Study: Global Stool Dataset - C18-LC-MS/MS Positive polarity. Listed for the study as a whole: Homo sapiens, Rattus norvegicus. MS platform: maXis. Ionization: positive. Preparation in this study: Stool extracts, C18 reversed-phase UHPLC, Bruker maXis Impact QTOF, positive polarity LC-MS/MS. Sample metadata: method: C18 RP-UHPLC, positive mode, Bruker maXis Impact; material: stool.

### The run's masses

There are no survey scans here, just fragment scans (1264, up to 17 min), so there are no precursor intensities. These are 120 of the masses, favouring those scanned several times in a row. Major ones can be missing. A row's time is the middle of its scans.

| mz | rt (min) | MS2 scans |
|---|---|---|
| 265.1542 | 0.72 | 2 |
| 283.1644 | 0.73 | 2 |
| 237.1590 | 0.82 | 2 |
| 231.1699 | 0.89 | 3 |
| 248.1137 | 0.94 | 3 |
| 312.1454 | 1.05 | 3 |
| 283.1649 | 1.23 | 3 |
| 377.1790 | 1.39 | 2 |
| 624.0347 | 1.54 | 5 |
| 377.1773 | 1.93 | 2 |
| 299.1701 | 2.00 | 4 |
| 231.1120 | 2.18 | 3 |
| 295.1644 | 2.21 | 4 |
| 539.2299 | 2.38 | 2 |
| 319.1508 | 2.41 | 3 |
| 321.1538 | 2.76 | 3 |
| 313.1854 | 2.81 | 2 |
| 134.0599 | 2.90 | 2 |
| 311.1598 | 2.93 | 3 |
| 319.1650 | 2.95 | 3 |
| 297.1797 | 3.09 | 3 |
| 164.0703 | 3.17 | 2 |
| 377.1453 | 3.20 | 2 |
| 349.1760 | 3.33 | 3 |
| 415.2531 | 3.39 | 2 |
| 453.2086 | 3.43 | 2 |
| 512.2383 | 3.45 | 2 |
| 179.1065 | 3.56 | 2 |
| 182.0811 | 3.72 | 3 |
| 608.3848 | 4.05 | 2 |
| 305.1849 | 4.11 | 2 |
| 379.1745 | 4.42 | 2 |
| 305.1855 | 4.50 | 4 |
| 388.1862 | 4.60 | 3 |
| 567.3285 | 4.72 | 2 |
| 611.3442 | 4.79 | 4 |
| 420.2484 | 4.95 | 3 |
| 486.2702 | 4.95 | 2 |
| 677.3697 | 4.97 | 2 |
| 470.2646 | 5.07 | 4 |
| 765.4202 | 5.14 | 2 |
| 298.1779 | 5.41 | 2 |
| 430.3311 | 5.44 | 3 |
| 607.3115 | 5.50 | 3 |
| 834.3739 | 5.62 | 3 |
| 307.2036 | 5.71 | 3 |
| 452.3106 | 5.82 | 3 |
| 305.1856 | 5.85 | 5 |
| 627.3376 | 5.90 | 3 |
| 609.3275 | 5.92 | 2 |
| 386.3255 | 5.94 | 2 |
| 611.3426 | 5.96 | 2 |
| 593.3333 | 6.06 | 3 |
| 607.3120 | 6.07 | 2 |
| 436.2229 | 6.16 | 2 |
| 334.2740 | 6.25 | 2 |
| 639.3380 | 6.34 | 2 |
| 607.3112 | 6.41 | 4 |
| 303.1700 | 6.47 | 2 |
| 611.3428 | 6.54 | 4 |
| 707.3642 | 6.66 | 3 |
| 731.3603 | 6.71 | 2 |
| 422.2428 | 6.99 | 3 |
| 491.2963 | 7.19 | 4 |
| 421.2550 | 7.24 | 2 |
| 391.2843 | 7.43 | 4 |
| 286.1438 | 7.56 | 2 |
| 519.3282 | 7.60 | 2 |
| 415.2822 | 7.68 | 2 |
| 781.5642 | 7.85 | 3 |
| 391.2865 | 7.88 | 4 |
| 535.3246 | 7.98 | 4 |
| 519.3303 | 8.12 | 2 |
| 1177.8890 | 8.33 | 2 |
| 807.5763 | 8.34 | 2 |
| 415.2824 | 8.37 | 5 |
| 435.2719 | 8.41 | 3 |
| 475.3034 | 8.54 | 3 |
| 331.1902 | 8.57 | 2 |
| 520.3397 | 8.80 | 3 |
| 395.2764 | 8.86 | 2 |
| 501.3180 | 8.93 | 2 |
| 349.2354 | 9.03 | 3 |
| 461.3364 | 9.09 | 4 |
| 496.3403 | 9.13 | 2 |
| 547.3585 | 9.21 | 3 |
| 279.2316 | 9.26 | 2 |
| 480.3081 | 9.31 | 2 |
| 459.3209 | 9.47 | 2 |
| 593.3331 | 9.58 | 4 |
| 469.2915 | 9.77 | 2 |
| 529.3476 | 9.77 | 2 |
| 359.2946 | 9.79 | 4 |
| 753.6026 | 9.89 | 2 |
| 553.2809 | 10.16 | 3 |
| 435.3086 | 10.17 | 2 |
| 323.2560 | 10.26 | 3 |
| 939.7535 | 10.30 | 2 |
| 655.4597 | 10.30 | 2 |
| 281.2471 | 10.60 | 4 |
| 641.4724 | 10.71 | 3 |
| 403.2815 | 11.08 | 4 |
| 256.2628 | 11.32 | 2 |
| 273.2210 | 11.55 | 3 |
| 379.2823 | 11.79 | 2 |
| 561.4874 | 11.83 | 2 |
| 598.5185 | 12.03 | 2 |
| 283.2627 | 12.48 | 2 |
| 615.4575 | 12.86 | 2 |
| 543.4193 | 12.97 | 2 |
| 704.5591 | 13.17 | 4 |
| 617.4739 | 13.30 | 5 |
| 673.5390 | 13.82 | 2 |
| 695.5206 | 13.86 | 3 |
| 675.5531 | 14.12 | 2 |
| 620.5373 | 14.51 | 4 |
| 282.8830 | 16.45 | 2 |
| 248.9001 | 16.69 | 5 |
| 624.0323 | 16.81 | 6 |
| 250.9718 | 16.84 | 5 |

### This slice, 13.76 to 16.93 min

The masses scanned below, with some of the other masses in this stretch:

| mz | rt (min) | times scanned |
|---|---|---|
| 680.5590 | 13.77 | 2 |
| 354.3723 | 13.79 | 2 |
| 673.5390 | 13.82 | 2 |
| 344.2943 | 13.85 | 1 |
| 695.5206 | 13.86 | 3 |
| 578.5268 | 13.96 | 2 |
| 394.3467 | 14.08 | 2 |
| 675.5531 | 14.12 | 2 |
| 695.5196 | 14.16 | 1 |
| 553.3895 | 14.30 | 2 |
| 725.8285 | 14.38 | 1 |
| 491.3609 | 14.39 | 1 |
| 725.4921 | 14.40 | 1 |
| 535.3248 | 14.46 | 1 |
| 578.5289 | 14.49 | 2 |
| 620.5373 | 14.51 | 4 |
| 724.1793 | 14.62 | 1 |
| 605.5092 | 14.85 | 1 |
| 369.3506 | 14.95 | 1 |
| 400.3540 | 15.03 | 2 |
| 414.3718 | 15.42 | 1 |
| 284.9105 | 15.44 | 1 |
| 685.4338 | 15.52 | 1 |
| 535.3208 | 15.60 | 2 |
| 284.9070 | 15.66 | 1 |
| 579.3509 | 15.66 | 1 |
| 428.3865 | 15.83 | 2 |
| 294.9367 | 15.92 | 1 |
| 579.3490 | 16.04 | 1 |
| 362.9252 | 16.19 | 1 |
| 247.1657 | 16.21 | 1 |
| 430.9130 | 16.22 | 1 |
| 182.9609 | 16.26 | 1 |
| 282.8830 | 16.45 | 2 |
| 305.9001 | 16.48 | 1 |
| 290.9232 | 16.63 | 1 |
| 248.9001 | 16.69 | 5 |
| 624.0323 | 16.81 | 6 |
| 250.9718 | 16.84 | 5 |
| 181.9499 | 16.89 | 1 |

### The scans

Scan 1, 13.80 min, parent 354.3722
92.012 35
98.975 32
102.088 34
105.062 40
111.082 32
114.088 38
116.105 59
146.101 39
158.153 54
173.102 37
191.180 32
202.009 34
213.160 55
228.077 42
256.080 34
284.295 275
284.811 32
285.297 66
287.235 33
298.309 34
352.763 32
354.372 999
C23H48NO+; most likely C23H47NO as [M+H]+. No structure assigned.

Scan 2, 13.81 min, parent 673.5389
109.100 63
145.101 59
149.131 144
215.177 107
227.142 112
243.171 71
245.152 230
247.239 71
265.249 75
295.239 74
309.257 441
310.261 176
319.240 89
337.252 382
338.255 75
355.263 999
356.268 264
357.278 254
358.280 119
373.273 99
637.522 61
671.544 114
C42H73O6+; most likely C42H72O6 as [M+H]+. No structure assigned. Confidence 0.93. Likely class: Steroids and steroid derivatives.
Possible structures for C42H72O6 [M+H]+ (probability):
- CCCCCCC(O)CCCCCCCCCCC(=O)OC1CCC2(C)C(CCC3C2CC(=O)C2(C)C(C(C)CCC(=O)O)CCC32)C1 (in silico): 0.09
- CCCCCCCCC=CCCCCCCCC(=O)OC1CCC2(C)C(C1)CC(O)C1C2CC(O)C2(C)C(C(C)CCC(=O)O)CCC12: 0.07
- other: 0.84
Peak formulas, by exact mass:
- 109.100: C8H13+
- 145.101: C11H13+
- 149.131: C11H17+
- 215.177: C16H23+
- 227.142: C16H19O+
- 245.152: C16H21O2+
- 295.239: C22H31+
- 309.257: C23H33+
- 319.240: C24H31+
- 337.252: C24H33O+
- 355.263: C24H35O2+
- 357.278: C24H37O2+
- 373.273: C24H37O3+
- 637.522: C42H69O4+ (loss of 2 H2O)

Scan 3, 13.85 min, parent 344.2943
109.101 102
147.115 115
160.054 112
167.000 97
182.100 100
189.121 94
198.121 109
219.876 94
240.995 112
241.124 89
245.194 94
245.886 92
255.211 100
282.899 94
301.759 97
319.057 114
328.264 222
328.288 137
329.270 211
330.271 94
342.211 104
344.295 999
Best ion formula, uncertain: C23H38NO+. This scan alone may not settle the call.

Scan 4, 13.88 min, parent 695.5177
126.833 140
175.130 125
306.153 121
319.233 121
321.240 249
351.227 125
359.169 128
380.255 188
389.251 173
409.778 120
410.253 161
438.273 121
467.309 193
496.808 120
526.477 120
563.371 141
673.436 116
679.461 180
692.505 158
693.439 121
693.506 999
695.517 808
Appears at about the same time as scan 2, and the two masses fit one molecule, C42H72O6, as [M+H]+ there and [M+Na]+ here. So this ion is probably C42H72NaO6+.

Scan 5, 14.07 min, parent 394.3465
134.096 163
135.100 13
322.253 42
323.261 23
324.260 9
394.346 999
[M+H]+ of C28H43N, probably DODPA, CC(C)(C)CC(C)(C)c1ccc(Nc2ccc(C(C)(C)CC(C)(C)C)cc2)cc1. Confidence 0.71. Likely class: Benzene and substituted derivatives.
Possible structures for C28H43N [M+H]+ (probability):
- DODPA, CC(C)(C)CC(C)(C)c1ccc(Nc2ccc(C(C)(C)CC(C)(C)C)cc2)cc1: 0.71
- CCCCCC(C)(C)c1ccc(Nc2ccc(C(C)(C)CCCCC)cc2)cc1: 0.12
- CCC(C)(C)C(C)(C)c1ccc(Nc2ccc(C(C)(C)C(C)(C)CC)cc2)cc1: 0.04
- other: 0.13
Peak formulas, by exact mass:
- 134.096: C9H12N+
- 322.253: C23H32N+ (*C(C)(C)c1ccc(Nc2ccc(C(C)(C)CC(C)(C)C)cc2)cc1)
- 394.346: C28H44N+ (precursor)

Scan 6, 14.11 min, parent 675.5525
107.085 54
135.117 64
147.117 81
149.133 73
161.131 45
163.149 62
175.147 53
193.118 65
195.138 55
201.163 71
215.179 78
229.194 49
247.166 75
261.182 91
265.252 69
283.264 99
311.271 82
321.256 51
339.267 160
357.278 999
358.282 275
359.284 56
C42H75O6+; most likely C42H74O6 as [M+H]+. No structure assigned. Confidence 0.88. Likely class: Steroids and steroid derivatives.
Possible structures for C42H74O6 [M+H]+ (probability):
- CCCCCCC(O)CCCCCCCCCCC(=O)OC1CCC2(C)C(CCC3C2CC(O)C2(C)C(C(C)CCC(=O)O)CCC32)C1 (in silico): 0.08
- CCCCCCC(O)CCCCCCCCCCC(=O)OC1CCC2(C)C(C1)CC(O)C1C2CCC2(C)C(C(C)CCC(=O)O)CCC12 (in silico): 0.06
- other: 0.86
Peak formulas, by exact mass:
- 107.085: C8H11+
- 135.117: C10H15+
- 147.117: C11H15+
- 149.133: C11H17+
- 161.131: C12H17+
- 163.149: C12H19+
- 175.147: C13H19+
- 195.138: C12H19O2+
- 201.163: C15H21+
- 215.179: C16H23+
- 229.194: C17H25+
- 247.166: C16H23O2+
- 261.182: C17H25O2+
- 265.252: C18H33O+
- 283.264: C18H35O2+
- 311.271: C23H35+
- 321.256: C24H33+
- 339.267: C24H35O+
- 357.278: C24H37O2+

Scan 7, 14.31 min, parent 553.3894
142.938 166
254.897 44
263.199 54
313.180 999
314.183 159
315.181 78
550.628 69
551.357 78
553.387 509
[M+Na]+ of C33H54O5; a weak lead is vitamin e succinate, Cc1c(C)c2c(c(C)c1OC(=O)CCC(=O)O)CCC(C)(CCCC(C)CCCC(C)CCCC(C)C)O2 or something close to it. This scan alone may not settle the call. Confidence 0.53.
Peak formulas, by exact mass:
- 313.180: C20H25O3+
- 553.387: C33H54NaO5+ (precursor)

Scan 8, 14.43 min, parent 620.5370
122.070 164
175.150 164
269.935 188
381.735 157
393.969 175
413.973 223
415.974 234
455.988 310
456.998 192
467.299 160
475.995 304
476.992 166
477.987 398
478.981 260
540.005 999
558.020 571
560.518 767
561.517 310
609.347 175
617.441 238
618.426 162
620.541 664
Reads as inorganic or metal-containing ion. This scan alone may not settle the call. Confidence 0.78.

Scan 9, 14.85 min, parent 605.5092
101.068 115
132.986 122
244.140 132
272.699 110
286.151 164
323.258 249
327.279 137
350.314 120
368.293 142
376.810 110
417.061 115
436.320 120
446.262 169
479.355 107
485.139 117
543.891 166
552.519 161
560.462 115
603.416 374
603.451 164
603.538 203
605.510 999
Best ion formula, uncertain: C36H70NaO5+. This ion alone may not settle the call. Much of the strong signal is not assigned to this ion.

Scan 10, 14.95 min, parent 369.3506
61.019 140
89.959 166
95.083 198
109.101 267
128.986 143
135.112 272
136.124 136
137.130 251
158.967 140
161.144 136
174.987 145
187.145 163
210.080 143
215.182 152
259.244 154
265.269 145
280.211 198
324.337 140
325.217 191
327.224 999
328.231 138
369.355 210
The ion is C27H45+. This scan alone may not settle the call. Much of the strong signal is not assigned to this ion.

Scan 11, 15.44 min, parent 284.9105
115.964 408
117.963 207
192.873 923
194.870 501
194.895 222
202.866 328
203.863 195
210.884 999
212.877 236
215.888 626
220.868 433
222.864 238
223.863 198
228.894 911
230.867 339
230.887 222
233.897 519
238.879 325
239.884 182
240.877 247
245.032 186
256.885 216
Reads as inorganic or metal-containing ion. This scan alone may not settle the call. Confidence 0.77.

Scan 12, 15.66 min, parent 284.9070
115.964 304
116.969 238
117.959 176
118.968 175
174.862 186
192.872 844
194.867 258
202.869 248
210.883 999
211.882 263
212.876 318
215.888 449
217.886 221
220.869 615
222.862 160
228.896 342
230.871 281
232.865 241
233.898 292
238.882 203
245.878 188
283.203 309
Reads as inorganic or metal-containing ion. Confidence 0.80.

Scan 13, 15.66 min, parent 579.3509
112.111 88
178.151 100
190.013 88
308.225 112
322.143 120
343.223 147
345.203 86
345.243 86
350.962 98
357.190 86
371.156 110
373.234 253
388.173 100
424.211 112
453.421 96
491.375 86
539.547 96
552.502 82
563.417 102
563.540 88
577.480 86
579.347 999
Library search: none. Formula: undetermined. Small ions: 112.111 C7H14N+.

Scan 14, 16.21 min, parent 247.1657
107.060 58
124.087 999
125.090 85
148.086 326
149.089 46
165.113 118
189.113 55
Best ion formula, uncertain: C12H19N6+. Confidence 0.74.
Peak formulas, by exact mass:
- 107.060: C6H7N2+
- 124.087: C6H10N3+
- 148.086: C8H10N3+ (loss of C4H9N3)
- 165.113: C8H13N4+ (loss of C4H6N2)
- 189.113: C10H13N4+ (loss of C2H6N2)

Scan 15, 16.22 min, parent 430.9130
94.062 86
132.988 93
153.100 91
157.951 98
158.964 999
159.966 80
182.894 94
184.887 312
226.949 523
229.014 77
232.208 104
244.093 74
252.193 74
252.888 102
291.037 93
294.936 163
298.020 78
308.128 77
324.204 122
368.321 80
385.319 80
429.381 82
Reads as salt cluster ion. This scan alone may not settle the call. Confidence 0.76.

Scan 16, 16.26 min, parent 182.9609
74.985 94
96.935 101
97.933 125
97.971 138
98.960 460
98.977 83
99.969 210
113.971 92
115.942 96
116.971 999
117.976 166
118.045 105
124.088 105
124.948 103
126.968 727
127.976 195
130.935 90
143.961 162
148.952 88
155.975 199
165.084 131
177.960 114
Reads as inorganic or metal-containing ion. Confidence 0.80.

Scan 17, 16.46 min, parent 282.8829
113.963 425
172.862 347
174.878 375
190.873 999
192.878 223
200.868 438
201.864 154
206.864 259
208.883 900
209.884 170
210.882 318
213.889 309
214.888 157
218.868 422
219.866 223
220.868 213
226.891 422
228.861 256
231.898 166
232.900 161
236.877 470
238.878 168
Reads as inorganic or metal-containing ion. Confidence 0.80.

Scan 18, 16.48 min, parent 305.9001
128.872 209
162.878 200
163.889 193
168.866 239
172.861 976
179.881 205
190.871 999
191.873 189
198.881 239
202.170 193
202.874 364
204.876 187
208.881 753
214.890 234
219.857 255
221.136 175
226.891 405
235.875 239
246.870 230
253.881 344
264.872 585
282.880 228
Best ion formula, uncertain: C4H7Cl2KNO6S+. This ion alone may not settle the call. Much of the strong signal is not assigned to this ion.

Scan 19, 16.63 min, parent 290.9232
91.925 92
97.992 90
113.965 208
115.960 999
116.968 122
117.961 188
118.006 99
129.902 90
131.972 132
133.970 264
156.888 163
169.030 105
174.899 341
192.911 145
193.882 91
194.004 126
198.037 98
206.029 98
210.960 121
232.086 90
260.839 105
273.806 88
Reads as inorganic or metal-containing ion. This scan alone may not settle the call. Confidence 0.78.

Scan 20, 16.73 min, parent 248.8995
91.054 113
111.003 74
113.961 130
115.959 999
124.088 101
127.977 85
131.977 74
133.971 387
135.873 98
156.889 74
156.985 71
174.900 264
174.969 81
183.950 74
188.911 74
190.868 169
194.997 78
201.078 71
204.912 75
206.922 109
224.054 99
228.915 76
Reads as inorganic or metal-containing ion. This scan alone may not settle the call. Confidence 0.78.

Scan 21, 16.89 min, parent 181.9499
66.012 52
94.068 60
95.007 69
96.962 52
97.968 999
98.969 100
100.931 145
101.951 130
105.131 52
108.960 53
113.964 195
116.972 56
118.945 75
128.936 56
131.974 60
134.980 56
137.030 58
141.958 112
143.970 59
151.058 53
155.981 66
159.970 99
Reads as inorganic or metal-containing ion. Confidence 0.80.

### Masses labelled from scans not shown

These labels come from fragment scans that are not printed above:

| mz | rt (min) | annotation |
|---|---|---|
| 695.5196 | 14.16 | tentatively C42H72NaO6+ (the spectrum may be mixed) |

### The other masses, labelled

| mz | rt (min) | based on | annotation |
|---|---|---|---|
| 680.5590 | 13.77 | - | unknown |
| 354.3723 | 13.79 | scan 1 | probably C23H47NO [M+H]+ |
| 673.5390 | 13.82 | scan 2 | probably C42H72O6 [M+H]+ |
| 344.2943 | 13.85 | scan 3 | tentatively C23H38NO+ |
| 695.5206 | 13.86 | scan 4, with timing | probably [M+Na]+ of the molecule that gives 673.5390 (C42H72O6) |
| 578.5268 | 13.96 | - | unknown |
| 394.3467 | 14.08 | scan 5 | likely DODPA, C28H43N [M+H]+, usually a lab contaminant |
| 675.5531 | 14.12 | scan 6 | probably C42H74O6 [M+H]+ |
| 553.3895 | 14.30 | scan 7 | tentatively vitamin e succinate or an isomer, C33H54O5 [M+Na]+ |
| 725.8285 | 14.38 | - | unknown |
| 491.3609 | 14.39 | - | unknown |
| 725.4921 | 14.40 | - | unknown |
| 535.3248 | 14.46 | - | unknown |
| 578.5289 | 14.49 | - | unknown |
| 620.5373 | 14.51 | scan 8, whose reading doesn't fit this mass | unknown |
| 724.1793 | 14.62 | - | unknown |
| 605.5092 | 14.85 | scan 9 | tentatively C36H70NaO5+ (the spectrum may be mixed) |
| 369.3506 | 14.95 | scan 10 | probably C27H45+ (the spectrum may be mixed) |
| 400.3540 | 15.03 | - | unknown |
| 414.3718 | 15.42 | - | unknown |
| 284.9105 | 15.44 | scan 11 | probably an inorganic or metal-containing ion |
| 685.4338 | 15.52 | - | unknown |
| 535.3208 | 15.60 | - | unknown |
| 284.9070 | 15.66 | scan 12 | probably an inorganic or metal-containing ion |
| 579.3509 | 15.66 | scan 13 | unknown |
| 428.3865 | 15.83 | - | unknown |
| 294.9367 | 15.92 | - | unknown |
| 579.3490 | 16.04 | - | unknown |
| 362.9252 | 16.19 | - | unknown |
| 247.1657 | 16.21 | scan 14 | tentatively C12H19N6+ |
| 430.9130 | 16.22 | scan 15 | probably a salt cluster ion |
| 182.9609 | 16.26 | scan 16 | probably an inorganic or metal-containing ion |
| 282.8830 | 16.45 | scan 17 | probably an inorganic or metal-containing ion |
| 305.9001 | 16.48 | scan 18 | tentatively C4H7Cl2KNO6S+ (the spectrum may be mixed) |
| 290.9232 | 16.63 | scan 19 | probably an inorganic or metal-containing ion |
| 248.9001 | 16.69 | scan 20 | probably an inorganic or metal-containing ion |
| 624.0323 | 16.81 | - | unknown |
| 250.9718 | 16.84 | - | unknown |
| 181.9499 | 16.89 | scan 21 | probably an inorganic or metal-containing ion |

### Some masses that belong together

- At 13.82 min, 2 masses probably come from one molecule, C42H72O6: 673.5390 [M+H]+ and 695.5206 [M+Na]+.